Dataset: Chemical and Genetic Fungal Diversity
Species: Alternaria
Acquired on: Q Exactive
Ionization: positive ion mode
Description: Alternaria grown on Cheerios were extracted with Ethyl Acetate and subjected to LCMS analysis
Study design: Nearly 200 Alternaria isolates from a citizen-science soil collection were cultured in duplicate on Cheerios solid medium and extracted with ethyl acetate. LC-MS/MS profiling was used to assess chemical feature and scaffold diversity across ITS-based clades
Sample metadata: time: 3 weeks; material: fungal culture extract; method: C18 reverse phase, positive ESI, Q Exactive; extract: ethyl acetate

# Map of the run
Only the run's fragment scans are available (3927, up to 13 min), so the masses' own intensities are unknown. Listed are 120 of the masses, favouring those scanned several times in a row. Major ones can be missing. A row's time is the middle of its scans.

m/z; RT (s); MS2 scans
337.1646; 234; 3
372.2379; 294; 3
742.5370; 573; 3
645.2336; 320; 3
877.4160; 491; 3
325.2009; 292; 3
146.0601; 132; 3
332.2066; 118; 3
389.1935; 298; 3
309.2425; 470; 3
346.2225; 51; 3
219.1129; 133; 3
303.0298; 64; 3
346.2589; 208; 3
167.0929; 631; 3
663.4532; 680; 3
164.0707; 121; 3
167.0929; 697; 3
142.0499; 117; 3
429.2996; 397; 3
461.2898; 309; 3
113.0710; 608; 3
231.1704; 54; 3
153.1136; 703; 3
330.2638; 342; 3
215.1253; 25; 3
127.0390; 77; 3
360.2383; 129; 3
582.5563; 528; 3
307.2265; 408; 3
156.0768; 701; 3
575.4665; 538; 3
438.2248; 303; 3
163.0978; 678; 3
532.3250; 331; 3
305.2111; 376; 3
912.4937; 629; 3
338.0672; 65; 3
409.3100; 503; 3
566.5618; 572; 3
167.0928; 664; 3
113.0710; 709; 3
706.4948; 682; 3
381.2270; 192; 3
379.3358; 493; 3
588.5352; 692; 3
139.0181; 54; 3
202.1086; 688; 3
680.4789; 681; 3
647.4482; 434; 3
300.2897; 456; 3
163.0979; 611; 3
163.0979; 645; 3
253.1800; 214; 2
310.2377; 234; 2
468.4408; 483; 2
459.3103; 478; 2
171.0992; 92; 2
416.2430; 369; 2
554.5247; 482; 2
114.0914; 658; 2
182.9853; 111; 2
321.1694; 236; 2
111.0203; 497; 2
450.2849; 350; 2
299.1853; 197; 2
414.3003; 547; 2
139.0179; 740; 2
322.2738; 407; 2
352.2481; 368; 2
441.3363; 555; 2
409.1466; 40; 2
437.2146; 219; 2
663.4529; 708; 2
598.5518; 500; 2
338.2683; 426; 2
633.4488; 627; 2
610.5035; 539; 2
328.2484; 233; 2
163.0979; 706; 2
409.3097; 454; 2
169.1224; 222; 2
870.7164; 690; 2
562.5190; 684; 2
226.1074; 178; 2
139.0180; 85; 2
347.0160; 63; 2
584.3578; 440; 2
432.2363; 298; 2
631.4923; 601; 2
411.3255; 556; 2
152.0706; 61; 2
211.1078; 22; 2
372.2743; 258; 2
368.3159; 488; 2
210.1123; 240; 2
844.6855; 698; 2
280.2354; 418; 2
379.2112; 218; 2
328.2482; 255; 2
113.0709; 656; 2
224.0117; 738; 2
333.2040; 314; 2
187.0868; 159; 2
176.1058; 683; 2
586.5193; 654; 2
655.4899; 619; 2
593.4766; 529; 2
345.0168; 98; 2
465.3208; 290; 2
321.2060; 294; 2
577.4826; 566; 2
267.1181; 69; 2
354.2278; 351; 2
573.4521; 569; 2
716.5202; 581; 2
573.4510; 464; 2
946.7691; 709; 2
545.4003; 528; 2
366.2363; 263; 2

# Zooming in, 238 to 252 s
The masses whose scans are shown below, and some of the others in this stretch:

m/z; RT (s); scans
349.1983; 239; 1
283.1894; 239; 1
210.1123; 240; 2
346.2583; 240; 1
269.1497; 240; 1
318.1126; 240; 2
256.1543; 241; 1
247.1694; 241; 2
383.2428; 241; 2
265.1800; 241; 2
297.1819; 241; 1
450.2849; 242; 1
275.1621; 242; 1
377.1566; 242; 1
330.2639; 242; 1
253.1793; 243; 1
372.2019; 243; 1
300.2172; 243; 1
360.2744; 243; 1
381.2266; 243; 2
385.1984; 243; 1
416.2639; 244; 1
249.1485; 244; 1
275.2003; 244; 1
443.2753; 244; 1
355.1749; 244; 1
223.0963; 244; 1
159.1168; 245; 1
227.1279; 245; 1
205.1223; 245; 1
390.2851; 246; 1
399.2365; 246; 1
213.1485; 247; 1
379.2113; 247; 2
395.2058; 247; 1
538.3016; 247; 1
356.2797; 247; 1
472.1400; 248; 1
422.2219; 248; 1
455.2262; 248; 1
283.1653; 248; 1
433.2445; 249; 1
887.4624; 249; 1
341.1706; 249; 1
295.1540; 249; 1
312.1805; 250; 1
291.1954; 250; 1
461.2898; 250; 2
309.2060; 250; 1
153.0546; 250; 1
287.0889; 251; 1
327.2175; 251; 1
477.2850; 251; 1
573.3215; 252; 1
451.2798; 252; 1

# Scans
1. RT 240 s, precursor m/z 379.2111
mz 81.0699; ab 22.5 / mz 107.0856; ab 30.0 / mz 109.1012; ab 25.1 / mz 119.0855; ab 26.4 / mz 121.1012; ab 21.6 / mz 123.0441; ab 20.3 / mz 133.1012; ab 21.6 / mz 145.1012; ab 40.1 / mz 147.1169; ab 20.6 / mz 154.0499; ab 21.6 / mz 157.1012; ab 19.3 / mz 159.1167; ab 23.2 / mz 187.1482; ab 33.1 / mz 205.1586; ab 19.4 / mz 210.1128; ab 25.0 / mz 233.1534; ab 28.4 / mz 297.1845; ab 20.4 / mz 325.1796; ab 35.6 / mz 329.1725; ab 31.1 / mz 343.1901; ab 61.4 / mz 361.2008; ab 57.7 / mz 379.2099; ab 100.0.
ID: The ion is C21H31O6+. (p = 1.00).
Assigned peaks:
  379.2099 = precursor
  361.2008 = C21H29O5+
  343.1901 = C21H27O4+
  325.1796 = C21H25O3+
  297.1845 = C20H25O2+
  233.1534 = C15H21O2+
  205.1586 = C14H21O+
  187.1482 = C14H19+
  159.1167 = C12H15+
  157.1012 = C12H13+
  145.1012 = C11H13+
  123.0441 = C7H7O2+
  119.0855 = C9H11+
  109.1012 = C8H13+
  107.0856 = C8H11+
  81.0699 = C6H9+

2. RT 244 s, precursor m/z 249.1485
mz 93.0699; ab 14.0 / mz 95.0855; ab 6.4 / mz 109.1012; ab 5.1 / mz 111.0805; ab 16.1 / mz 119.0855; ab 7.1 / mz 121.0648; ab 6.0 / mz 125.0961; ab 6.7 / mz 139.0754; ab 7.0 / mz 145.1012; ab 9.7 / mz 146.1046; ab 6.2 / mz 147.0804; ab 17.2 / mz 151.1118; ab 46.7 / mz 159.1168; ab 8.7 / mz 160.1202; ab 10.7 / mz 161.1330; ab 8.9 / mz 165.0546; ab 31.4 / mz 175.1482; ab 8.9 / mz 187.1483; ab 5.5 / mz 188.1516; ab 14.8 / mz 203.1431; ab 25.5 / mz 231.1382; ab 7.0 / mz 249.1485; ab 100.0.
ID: The ion is C15H21O3+. (p = 1.00).
Assigned peaks:
  249.1485 = precursor
  231.1382 = C15H19O2+
  203.1431 = C14H19O+
  187.1483 = C14H19+
  175.1482 = C13H19+
  165.0546 = C9H9O3+
  161.1330 = C12H17+
  159.1168 = C12H15+
  151.1118 = C10H15O+
  147.0804 = C10H11O+
  145.1012 = C11H13+
  139.0754 = C8H11O2+
  125.0961 = C8H13O+
  121.0648 = C8H9O+
  119.0855 = C9H11+
  111.0805 = C7H11O+
  109.1012 = C8H13+
  95.0855 = C7H11+
  93.0699 = C7H9+

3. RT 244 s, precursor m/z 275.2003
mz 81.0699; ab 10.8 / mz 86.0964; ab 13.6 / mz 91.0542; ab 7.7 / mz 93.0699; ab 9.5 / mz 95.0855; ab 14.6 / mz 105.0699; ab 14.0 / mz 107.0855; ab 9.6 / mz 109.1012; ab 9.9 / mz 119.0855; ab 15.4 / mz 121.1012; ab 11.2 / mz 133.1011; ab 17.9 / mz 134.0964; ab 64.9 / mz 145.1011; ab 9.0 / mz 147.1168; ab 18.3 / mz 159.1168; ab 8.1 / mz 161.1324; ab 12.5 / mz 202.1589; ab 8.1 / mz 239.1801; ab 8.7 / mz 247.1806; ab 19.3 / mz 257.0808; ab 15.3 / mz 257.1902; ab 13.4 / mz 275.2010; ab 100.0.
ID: Losses from the precursor: H2O to 257.1902, 2 H2O to 239.1801. Small ions: 161.1324 C12H17+, 159.1168 C12H15+, 145.1011 C11H13+, 119.0855 C9H11+, 109.1012 C8H13+, 107.0855 C8H11+, 105.0699 C8H9+, 95.0855 C7H11+, 93.0699 C7H9+, 91.0542 C7H7+, 86.0964 C5H12N+, 81.0699 C6H9+. No formula scored well. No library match.

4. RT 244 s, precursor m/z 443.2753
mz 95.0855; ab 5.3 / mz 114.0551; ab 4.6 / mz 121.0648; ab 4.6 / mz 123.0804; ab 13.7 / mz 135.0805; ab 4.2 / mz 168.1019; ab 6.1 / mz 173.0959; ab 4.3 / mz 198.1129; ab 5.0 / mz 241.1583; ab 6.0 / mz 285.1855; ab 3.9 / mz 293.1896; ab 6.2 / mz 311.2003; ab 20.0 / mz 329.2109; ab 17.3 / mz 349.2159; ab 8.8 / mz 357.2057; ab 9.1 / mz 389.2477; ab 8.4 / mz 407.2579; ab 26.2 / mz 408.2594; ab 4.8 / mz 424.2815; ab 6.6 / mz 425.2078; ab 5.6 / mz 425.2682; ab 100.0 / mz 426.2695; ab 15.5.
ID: Small ions: 123.0804 C8H11O+, 95.0855 C7H11+. No formula scored well. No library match.

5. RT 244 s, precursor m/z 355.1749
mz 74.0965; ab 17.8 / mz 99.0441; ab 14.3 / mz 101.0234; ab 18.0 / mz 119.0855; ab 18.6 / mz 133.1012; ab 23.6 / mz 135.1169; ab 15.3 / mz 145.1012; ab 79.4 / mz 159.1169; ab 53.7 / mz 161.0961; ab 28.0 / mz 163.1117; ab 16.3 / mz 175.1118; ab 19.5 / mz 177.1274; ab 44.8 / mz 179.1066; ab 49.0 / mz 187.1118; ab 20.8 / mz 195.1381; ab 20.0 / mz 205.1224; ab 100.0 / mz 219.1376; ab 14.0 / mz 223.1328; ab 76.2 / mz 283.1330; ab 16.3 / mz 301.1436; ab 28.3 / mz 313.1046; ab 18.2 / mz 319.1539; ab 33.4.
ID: C18H27O7+; most likely C18H26O7 as [M+H]+. No structure assigned. (p = 0.85).
Assigned peaks:
  319.1539 = C18H23O5+
  301.1436 = C18H21O4+
  283.1330 = C18H19O3+
  223.1328 = C13H19O3+
  219.1376 = C14H19O2+
  205.1224 = C13H17O2+
  195.1381 = C12H19O2+
  187.1118 = C13H15O+
  179.1066 = C11H15O2+
  177.1274 = C12H17O+
  175.1118 = C12H15O+
  163.1117 = C11H15O+
  161.0961 = C11H13O+
  159.1169 = C12H15+
  145.1012 = C11H13+
  119.0855 = C9H11+
  101.0234 = C4H5O3+
  99.0441 = C5H7O2+

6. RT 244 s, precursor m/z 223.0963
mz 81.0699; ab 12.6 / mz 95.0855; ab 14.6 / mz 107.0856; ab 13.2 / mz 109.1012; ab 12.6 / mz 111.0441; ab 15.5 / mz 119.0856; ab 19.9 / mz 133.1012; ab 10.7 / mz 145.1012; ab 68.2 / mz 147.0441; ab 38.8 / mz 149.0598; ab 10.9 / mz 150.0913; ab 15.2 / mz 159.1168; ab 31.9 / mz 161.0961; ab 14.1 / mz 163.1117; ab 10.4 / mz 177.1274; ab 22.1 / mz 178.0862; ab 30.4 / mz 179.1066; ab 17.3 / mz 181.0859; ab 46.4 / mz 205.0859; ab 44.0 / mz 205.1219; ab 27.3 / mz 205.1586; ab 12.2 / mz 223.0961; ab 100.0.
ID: C12H15O4+; most likely C12H14O4 as [M+H]+. No structure assigned. (p = 0.94).
Assigned peaks:
  223.0961 = precursor
  205.0859 = C12H13O3+
  181.0859 = C10H13O3+
  179.1066 = C11H15O2+
  161.0961 = C11H13O+
  149.0598 = C9H9O2+
  147.0441 = C9H7O2+
  145.1012 = C11H13+
  119.0856 = C9H11+
  111.0441 = C6H7O2+
  109.1012 = C8H13+
  107.0856 = C8H11+
  95.0855 = C7H11+
  81.0699 = C6H9+

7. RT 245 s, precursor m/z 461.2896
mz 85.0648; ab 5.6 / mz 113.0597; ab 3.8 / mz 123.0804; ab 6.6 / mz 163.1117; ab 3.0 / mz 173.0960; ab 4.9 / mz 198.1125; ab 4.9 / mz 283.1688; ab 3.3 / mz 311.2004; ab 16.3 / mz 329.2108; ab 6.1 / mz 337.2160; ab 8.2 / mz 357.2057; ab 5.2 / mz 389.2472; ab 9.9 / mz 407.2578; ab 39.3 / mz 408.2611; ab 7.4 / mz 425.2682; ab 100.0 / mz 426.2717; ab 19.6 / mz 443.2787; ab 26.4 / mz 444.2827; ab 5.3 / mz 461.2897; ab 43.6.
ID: The ion is C27H41O6+. (p = 0.98). Likely class: Steroids and steroid derivatives.
Assigned peaks:
  461.2897 = precursor
  443.2787 = C27H39O5+
  425.2682 = C27H37O4+
  407.2578 = C27H35O3+
  389.2472 = C27H33O2+
  357.2057 = C22H29O4+
  329.2108 = C21H29O3+
  311.2004 = C21H27O2+
  173.0960 = C12H13O+
  123.0804 = C8H11O+
  85.0648 = C5H9O+

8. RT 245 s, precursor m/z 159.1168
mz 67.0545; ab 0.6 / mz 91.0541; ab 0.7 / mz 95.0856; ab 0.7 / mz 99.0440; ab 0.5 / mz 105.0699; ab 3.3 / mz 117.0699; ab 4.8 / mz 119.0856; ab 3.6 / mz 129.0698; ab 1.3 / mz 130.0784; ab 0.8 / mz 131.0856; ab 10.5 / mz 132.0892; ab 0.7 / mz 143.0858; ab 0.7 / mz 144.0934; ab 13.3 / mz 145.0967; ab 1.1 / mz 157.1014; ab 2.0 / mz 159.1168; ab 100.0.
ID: The ion is C12H15+. (p = 1.00).
Assigned peaks:
  159.1168 = precursor
  144.0934 = C11H12+•
  143.0858 = C11H11+
  131.0856 = C10H11+
  129.0698 = C10H9+
  119.0856 = C9H11+
  117.0699 = C9H9+
  105.0699 = C8H9+
  95.0856 = C7H11+
  91.0541 = C7H7+
  67.0545 = C5H7+

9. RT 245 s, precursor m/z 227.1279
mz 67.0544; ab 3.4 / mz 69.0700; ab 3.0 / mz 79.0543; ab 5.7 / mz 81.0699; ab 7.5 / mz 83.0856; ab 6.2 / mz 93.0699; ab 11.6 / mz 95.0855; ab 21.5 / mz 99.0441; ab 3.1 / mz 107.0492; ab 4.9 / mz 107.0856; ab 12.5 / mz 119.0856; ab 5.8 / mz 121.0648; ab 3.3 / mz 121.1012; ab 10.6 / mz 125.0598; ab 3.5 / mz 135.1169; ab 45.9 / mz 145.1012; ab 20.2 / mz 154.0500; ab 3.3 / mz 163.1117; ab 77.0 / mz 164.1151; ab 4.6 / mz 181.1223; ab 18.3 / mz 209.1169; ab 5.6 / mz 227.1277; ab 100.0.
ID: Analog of Dodecanedioic acid (O=C(O)CCCCCCCCCCC(=O)O); mass difference -4.0313, -H4. That gives C12H18O4 ([M+H]+). The link is tentative.
Assigned peaks:
  227.1277 = precursor
  209.1169 = C12H17O3+
  181.1223 = C11H17O2+
  163.1117 = C11H15O+
  145.1012 = C11H13+
  125.0598 = C7H9O2+
  121.0648 = C8H9O+
  119.0856 = C9H11+
  107.0856 = C8H11+
  107.0492 = C7H7O+
  95.0855 = C7H11+
  93.0699 = C7H9+
  83.0856 = C6H11+
  81.0699 = C6H9+
  79.0543 = C6H7+
  69.0700 = C5H9+
  67.0544 = C5H7+

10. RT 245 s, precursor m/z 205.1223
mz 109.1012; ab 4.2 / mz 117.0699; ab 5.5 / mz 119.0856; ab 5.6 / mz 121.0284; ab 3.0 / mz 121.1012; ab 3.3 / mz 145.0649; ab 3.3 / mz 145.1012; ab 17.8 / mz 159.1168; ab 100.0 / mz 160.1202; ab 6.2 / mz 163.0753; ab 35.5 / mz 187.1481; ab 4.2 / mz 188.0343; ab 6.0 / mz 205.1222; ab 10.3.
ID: The ion is C13H17O2+. (p = 1.00).
Assigned peaks:
  205.1222 = precursor
  163.0753 = C10H11O2+
  159.1168 = C12H15+
  145.1012 = C11H13+
  119.0856 = C9H11+
  117.0699 = C9H9+
  109.1012 = C8H13+

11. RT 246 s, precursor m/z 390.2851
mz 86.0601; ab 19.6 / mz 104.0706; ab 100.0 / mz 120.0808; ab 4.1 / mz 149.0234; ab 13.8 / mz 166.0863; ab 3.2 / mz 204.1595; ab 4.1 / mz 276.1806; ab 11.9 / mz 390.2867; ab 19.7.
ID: Best ion formula, uncertain: C20H40NO6+. This ion alone may not settle the call. (p = 0.86).
Assigned peaks:
  390.2867 = precursor
  276.1806 = C13H26NO5+
  204.1595 = C10H22NO3+
  149.0234 = C8H5O3+
  120.0808 = C8H10N+
  104.0706 = C4H10NO2+
  86.0601 = C4H8NO+

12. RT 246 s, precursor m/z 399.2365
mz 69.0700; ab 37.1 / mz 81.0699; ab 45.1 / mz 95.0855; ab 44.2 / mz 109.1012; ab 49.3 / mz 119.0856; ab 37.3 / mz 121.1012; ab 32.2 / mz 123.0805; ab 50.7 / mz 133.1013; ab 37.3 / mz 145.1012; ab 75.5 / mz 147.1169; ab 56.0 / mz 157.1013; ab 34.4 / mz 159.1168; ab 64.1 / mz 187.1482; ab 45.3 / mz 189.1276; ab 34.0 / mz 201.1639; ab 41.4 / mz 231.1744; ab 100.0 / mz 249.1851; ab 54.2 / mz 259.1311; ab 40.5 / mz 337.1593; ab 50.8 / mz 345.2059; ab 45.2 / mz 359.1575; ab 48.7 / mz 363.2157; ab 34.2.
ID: Losses from the precursor: 2 H2O to 363.2157, 3 H2O to 345.2059. Small ions: 159.1168 C12H15+, 157.1013 C12H13+, 145.1012 C11H13+, 123.0805 C8H11O+, 119.0856 C9H11+, 109.1012 C8H13+, 95.0855 C7H11+, 81.0699 C6H9+, 69.0700 C5H9+. No formula scored well. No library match.

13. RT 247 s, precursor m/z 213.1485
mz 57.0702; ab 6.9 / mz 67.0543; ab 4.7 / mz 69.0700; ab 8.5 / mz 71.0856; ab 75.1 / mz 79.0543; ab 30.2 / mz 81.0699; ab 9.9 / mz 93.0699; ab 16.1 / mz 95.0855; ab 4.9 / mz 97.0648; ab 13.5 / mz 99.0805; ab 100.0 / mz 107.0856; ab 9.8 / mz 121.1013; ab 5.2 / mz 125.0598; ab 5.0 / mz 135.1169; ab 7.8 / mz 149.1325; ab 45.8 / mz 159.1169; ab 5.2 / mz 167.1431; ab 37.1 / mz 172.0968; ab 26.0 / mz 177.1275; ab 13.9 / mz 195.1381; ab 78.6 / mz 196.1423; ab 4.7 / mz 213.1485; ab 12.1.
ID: C12H21O3+; most likely C12H20O3 as [M+H]+. No structure assigned. (p = 0.79).
Assigned peaks:
  213.1485 = precursor
  195.1381 = C12H19O2+
  177.1275 = C12H17O+
  167.1431 = C11H19O+
  159.1169 = C12H15+
  149.1325 = C11H17+
  125.0598 = C7H9O2+
  107.0856 = C8H11+
  99.0805 = C6H11O+
  97.0648 = C6H9O+
  95.0855 = C7H11+
  93.0699 = C7H9+
  81.0699 = C6H9+
  79.0543 = C6H7+
  71.0856 = C5H11+
  69.0700 = C5H9+
  67.0543 = C5H7+
  57.0702 = C4H9+

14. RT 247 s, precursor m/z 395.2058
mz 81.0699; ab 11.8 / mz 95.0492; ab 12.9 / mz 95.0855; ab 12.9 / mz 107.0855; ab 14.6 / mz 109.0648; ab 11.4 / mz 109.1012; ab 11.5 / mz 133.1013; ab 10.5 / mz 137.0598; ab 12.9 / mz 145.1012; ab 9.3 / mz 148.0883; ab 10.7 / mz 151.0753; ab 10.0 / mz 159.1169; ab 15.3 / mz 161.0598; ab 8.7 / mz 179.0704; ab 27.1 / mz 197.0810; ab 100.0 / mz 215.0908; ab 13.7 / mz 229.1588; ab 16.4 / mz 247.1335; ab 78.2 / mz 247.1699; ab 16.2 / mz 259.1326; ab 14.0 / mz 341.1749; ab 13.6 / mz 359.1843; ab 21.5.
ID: C21H31O7+; most likely C21H30O7 as [M+H]+. No structure assigned. This scan alone may not settle the call. (p = 0.82).
Assigned peaks:
  359.1843 = C21H27O5+
  341.1749 = C21H25O4+
  259.1326 = C16H19O3+
  247.1699 = C16H23O2+
  247.1335 = C15H19O3+
  229.1588 = C16H21O+
  215.0908 = C10H15O5+
  197.0810 = C10H13O4+
  179.0704 = C10H11O3+
  161.0598 = C10H9O2+
  159.1169 = C12H15+
  151.0753 = C9H11O2+
  148.0883 = C10H12O+•
  145.1012 = C11H13+
  137.0598 = C8H9O2+
  109.1012 = C8H13+
  109.0648 = C7H9O+
  107.0855 = C8H11+
  95.0855 = C7H11+
  95.0492 = C6H7O+
  81.0699 = C6H9+
Structure candidates for C21H30O7 [M+H]+, most likely first:
  Emerone C, Cc1oc(=O)c2c(c1C)OC1(C)C(C2)C(C)C(C)(O)OC1C(O)C(=O)C(C)C (0.31)
  none of these (0.69)

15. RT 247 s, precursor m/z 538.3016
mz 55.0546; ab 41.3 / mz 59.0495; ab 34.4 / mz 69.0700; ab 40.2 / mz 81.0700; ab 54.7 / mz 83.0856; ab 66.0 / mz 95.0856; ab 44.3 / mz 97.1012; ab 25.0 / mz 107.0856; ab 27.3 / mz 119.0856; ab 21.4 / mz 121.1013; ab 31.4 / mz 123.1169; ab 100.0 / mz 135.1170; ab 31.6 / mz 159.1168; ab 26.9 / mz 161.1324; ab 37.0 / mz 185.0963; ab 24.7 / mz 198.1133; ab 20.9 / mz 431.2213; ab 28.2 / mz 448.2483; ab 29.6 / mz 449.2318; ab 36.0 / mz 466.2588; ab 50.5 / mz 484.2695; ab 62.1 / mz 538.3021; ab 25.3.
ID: Best ion formula, uncertain: C28H44NO9+. (p = 0.82).
Assigned peaks:
  538.3021 = precursor
  484.2695 = C28H38NO6+
  466.2588 = C28H36NO5+
  449.2318 = C28H33O5+
  448.2483 = C28H34NO4+
  198.1133 = C10H16NO3+
  185.0963 = C13H13O+
  161.1324 = C12H17+
  159.1168 = C12H15+
  123.1169 = C9H15+
  119.0856 = C9H11+
  107.0856 = C8H11+
  97.1012 = C7H13+
  95.0856 = C7H11+
  83.0856 = C6H11+
  81.0700 = C6H9+
  69.0700 = C5H9+
  59.0495 = C3H7O+
  55.0546 = C4H7+

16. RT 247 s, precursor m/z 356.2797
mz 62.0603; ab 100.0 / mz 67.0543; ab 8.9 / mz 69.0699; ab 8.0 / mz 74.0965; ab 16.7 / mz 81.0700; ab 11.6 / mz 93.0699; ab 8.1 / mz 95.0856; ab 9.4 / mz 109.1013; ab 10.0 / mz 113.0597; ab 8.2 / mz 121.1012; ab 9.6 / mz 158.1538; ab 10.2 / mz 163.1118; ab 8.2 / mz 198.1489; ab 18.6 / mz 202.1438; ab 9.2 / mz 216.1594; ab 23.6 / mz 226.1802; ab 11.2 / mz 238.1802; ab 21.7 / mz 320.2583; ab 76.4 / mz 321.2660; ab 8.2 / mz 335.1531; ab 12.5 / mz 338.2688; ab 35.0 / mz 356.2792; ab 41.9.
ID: The ion is C20H38NO4+. (p = 1.00).
Assigned peaks:
  356.2792 = precursor
  338.2688 = C20H36NO3+
  320.2583 = C20H34NO2+
  238.1802 = C14H24NO2+
  226.1802 = C13H24NO2+
  216.1594 = C11H22NO3+
  202.1438 = C10H20NO3+
  198.1489 = C11H20NO2+
  163.1118 = C11H15O+
  158.1538 = C9H20NO+
  113.0597 = C6H9O2+
  109.1013 = C8H13+
  95.0856 = C7H11+
  93.0699 = C7H9+
  81.0700 = C6H9+
  74.0965 = C4H12N+
  69.0699 = C5H9+
  67.0543 = C5H7+
  62.0603 = C2H8NO+

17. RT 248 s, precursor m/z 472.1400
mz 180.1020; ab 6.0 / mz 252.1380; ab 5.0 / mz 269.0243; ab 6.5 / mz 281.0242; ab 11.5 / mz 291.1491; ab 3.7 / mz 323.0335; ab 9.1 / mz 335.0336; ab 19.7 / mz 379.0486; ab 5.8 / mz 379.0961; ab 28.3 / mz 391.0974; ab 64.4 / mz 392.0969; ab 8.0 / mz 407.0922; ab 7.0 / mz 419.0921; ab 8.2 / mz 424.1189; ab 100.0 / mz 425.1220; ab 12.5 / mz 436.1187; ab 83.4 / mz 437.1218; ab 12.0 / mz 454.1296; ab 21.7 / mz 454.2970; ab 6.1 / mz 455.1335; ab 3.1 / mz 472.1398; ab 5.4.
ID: Losses from the precursor: H2O to 454.1296, 2 H2O to 436.1187. No formula scored well. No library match.

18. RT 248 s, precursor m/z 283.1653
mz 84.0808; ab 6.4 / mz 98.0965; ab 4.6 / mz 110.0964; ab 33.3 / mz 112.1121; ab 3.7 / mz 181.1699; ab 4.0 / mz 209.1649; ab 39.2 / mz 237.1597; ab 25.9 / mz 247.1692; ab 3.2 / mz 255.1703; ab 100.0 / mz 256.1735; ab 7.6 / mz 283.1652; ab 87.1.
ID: C14H23N2O4+; most likely C14H22N2O4 as [M+H]+. No structure assigned. (p = 0.86). Likely class: Carboxylic acids and derivatives.
Assigned peaks:
  283.1652 = precursor
  255.1703 = C13H23N2O3+
  237.1597 = C13H21N2O2+
  209.1649 = C12H21N2O+
  181.1699 = C11H21N2+
  110.0964 = C7H12N+
  98.0965 = C6H12N+
  84.0808 = C5H10N+

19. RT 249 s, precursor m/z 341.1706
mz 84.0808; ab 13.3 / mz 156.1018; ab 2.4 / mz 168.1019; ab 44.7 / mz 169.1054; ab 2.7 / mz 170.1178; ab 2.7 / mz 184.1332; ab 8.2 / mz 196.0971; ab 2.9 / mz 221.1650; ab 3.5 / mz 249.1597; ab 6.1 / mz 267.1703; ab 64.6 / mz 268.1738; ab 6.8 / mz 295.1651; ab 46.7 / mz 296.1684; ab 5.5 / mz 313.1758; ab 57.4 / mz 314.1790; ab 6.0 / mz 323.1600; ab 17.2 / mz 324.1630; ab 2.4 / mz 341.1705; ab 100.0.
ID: C16H25N2O6+; most likely C16H24N2O6 as [M+H]+. No structure assigned. (p = 0.87).
Assigned peaks:
  341.1705 = precursor
  323.1600 = C16H23N2O5+
  313.1758 = C15H25N2O5+
  295.1651 = C15H23N2O4+
  267.1703 = C14H23N2O3+
  249.1597 = C14H21N2O2+
  221.1650 = C13H21N2O+
  196.0971 = C10H14NO3+
  184.1332 = C10H18NO2+
  170.1178 = C9H16NO2+
  168.1019 = C9H14NO2+
  84.0808 = C5H10N+

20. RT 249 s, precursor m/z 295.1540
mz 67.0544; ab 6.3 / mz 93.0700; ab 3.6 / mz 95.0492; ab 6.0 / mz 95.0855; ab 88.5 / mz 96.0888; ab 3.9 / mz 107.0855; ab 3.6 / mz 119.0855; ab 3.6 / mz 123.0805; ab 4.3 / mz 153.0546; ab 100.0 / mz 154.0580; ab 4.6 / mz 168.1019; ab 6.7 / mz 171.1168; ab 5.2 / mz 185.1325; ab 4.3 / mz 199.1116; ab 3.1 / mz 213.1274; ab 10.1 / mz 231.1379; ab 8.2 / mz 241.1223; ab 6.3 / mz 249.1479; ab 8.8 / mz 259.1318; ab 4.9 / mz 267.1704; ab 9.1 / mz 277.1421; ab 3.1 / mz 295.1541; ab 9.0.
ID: The ion is C16H23O5+. (p = 1.00).
Assigned peaks:
  295.1541 = precursor
  249.1479 = C15H21O3+
  241.1223 = C16H17O2+
  231.1379 = C15H19O2+
  213.1274 = C15H17O+
  185.1325 = C14H17+
  171.1168 = C13H15+
  153.0546 = C8H9O3+
  123.0805 = C8H11O+
  95.0855 = C7H11+
  95.0492 = C6H7O+
  67.0544 = C5H7+

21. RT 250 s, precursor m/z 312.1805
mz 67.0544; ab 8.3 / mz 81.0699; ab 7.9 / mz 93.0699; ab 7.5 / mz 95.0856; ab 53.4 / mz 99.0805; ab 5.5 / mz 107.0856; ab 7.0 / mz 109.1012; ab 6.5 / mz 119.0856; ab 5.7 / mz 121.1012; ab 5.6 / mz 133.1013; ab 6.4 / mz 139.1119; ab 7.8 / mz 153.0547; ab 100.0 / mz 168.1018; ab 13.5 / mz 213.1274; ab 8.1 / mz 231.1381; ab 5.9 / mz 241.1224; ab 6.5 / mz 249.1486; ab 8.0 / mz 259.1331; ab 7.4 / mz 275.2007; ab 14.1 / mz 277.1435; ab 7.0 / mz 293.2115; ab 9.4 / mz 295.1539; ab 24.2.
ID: C16H26NO5+; most likely C16H22O5 as [M+NH4]+. No structure assigned. (p = 0.97).
Assigned peaks:
  295.1539 = C16H23O5+
  277.1435 = C16H21O4+
  259.1331 = C16H19O3+
  249.1486 = C15H21O3+
  241.1224 = C16H17O2+
  231.1381 = C15H19O2+
  213.1274 = C15H17O+
  168.1018 = C9H14NO2+
  153.0547 = C8H9O3+
  139.1119 = C9H15O+
  119.0856 = C9H11+
  109.1012 = C8H13+
  107.0856 = C8H11+
  99.0805 = C6H11O+
  95.0856 = C7H11+
  93.0699 = C7H9+
  81.0699 = C6H9+
  67.0544 = C5H7+

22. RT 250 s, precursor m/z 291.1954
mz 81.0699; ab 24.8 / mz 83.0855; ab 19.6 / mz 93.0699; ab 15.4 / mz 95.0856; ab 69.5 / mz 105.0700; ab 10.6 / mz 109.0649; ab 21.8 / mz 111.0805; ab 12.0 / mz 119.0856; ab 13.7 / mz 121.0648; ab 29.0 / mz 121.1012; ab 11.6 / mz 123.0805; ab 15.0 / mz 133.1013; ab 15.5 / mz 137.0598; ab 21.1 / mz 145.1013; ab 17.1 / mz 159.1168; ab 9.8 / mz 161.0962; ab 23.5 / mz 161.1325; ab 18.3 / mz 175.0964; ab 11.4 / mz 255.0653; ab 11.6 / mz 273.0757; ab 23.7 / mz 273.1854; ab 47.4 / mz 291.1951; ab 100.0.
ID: The ion is C18H27O3+. (p = 1.00).
Assigned peaks:
  291.1951 = precursor
  273.1854 = C18H25O2+
  161.1325 = C12H17+
  161.0962 = C11H13O+
  159.1168 = C12H15+
  145.1013 = C11H13+
  137.0598 = C8H9O2+
  123.0805 = C8H11O+
  121.0648 = C8H9O+
  119.0856 = C9H11+
  111.0805 = C7H11O+
  109.0649 = C7H9O+
  105.0700 = C8H9+
  95.0856 = C7H11+
  93.0699 = C7H9+
  83.0855 = C6H11+
  81.0699 = C6H9+

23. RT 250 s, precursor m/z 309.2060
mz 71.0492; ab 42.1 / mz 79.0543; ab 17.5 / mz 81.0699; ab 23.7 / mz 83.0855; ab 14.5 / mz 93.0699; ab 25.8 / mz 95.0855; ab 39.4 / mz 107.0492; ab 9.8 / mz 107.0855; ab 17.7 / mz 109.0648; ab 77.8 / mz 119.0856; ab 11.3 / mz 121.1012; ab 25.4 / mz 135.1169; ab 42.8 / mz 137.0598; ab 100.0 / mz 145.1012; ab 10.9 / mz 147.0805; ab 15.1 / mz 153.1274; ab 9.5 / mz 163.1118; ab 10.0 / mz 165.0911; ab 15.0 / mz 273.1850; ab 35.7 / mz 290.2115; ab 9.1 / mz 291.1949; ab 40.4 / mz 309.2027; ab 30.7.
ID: The ion is C18H29O4+. (p = 0.99).
Assigned peaks:
  309.2027 = precursor
  291.1949 = C18H27O3+
  273.1850 = C18H25O2+
  165.0911 = C10H13O2+
  163.1118 = C11H15O+
  153.1274 = C10H17O+
  147.0805 = C10H11O+
  145.1012 = C11H13+
  137.0598 = C8H9O2+
  119.0856 = C9H11+
  109.0648 = C7H9O+
  107.0855 = C8H11+
  107.0492 = C7H7O+
  95.0855 = C7H11+
  93.0699 = C7H9+
  83.0855 = C6H11+
  81.0699 = C6H9+
  79.0543 = C6H7+
  71.0492 = C4H7O+

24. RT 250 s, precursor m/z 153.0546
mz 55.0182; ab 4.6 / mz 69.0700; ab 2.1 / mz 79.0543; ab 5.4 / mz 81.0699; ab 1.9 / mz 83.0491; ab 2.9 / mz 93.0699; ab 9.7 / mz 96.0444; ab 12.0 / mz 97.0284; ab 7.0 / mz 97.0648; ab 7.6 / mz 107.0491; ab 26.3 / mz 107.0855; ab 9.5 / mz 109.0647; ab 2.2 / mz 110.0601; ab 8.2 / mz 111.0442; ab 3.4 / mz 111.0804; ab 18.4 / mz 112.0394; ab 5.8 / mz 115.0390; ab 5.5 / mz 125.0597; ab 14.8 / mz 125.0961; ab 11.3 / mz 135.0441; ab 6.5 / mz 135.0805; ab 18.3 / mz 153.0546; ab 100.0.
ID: The ion is C8H9O3+. (p = 1.00).
Assigned peaks:
  153.0546 = precursor
  135.0441 = C8H7O2+
  125.0597 = C7H9O2+
  115.0390 = C5H7O3+
  111.0442 = C6H7O2+
  109.0647 = C7H9O+
  107.0491 = C7H7O+
  97.0648 = C6H9O+
  97.0284 = C5H5O2+
  83.0491 = C5H7O+
  81.0699 = C6H9+
  79.0543 = C6H7+
  69.0700 = C5H9+
  55.0182 = C3H3O+

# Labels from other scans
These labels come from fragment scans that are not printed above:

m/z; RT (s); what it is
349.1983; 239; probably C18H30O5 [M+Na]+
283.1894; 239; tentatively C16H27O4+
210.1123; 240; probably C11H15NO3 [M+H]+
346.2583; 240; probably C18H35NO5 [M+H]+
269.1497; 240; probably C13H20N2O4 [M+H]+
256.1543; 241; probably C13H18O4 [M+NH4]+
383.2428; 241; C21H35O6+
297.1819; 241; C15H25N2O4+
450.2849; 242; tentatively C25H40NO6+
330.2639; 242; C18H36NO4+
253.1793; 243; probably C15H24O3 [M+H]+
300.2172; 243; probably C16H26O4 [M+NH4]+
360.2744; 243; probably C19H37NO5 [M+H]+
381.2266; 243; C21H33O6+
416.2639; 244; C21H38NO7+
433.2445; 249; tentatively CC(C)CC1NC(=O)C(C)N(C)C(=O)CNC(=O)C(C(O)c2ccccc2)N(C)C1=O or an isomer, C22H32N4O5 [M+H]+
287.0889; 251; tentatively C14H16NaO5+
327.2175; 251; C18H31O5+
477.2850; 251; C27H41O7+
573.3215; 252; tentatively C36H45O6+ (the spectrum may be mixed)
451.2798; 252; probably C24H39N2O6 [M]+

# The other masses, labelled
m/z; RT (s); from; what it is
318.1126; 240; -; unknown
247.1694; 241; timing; probably [M+H-2H2O]+ of the molecule that gives 300.2172 (C16H26O4)
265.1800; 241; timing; probably [M+H-H2O]+ of the molecule that gives 300.2172 (C16H26O4)
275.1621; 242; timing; probably [M+Na]+ of the molecule that gives 253.1793 (C15H24O3)
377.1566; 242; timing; probably [M+Na]+ of the molecule that gives 355.1749 (C18H26O7)
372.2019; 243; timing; probably [M+NH4]+ of the molecule that gives 355.1749 (C18H26O7)
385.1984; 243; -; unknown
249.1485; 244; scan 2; C15H21O3+
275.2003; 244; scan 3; unknown
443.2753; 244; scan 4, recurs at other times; unknown (perhaps background, or a peak's tail)
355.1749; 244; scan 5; probably C18H26O7 [M+H]+
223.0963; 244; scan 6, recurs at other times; probably C12H14O4 [M+H]+ (perhaps background, or a peak's tail)
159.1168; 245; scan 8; C12H15+
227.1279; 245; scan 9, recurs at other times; probably C12H18O4 [M+H]+ (perhaps background, or a peak's tail)
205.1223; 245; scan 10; C13H17O2+
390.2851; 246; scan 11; tentatively C20H40NO6+
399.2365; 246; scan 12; unknown
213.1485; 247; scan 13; probably C12H20O3 [M+H]+
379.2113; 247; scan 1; C21H31O6+
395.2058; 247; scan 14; probably C21H30O7 [M+H]+
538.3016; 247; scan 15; tentatively C28H44NO9+
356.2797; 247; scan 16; C20H38NO4+
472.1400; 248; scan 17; unknown
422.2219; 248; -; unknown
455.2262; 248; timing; probably [M+Na]+ of the molecule that gives 433.2445 (C22H32N4O5)
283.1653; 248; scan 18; probably C14H22N2O4 [M+H]+
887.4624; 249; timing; probably [2M+Na]+ of the molecule that gives 433.2445 (C22H32N4O5)
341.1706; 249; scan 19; probably C16H24N2O6 [M+H]+
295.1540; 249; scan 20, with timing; probably [M+H]+ of the molecule that gives 312.1805 (C16H22O5)
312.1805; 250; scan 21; probably C16H22O5 [M+NH4]+
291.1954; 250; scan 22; C18H27O3+
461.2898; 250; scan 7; C27H41O6+
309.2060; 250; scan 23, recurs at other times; C18H29O4+ (perhaps background, or a peak's tail)
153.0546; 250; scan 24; C8H9O3+

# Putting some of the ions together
- At 243 s, 2 masses probably come from one molecule, C15H24O3: 253.1793 [M+H]+ and 275.1621 [M+Na]+.
- At 243 s, 3 masses probably come from one molecule, C16H26O4: 300.2172 [M+NH4]+, 265.1800 [M+H-H2O]+ and 247.1694 [M+H-2H2O]+.
- At 244 s, 3 masses probably come from one molecule, C18H26O7: 355.1749 [M+H]+, 377.1566 [M+Na]+ and 372.2019 [M+NH4]+.
- At 249 s, 3 masses probably come from one molecule, tentatively CC(C)CC1NC(=O)C(C)N(C)C(=O)CNC(=O)C(C(O)c2ccccc2)N(C)C1=O or an isomer (C22H32N4O5): 433.2445 [M+H]+, 455.2262 [M+Na]+ and 887.4624 [2M+Na]+.
- At 250 s, 2 masses probably come from one molecule, C16H22O5: 312.1805 [M+NH4]+ and 295.1540 [M+H]+.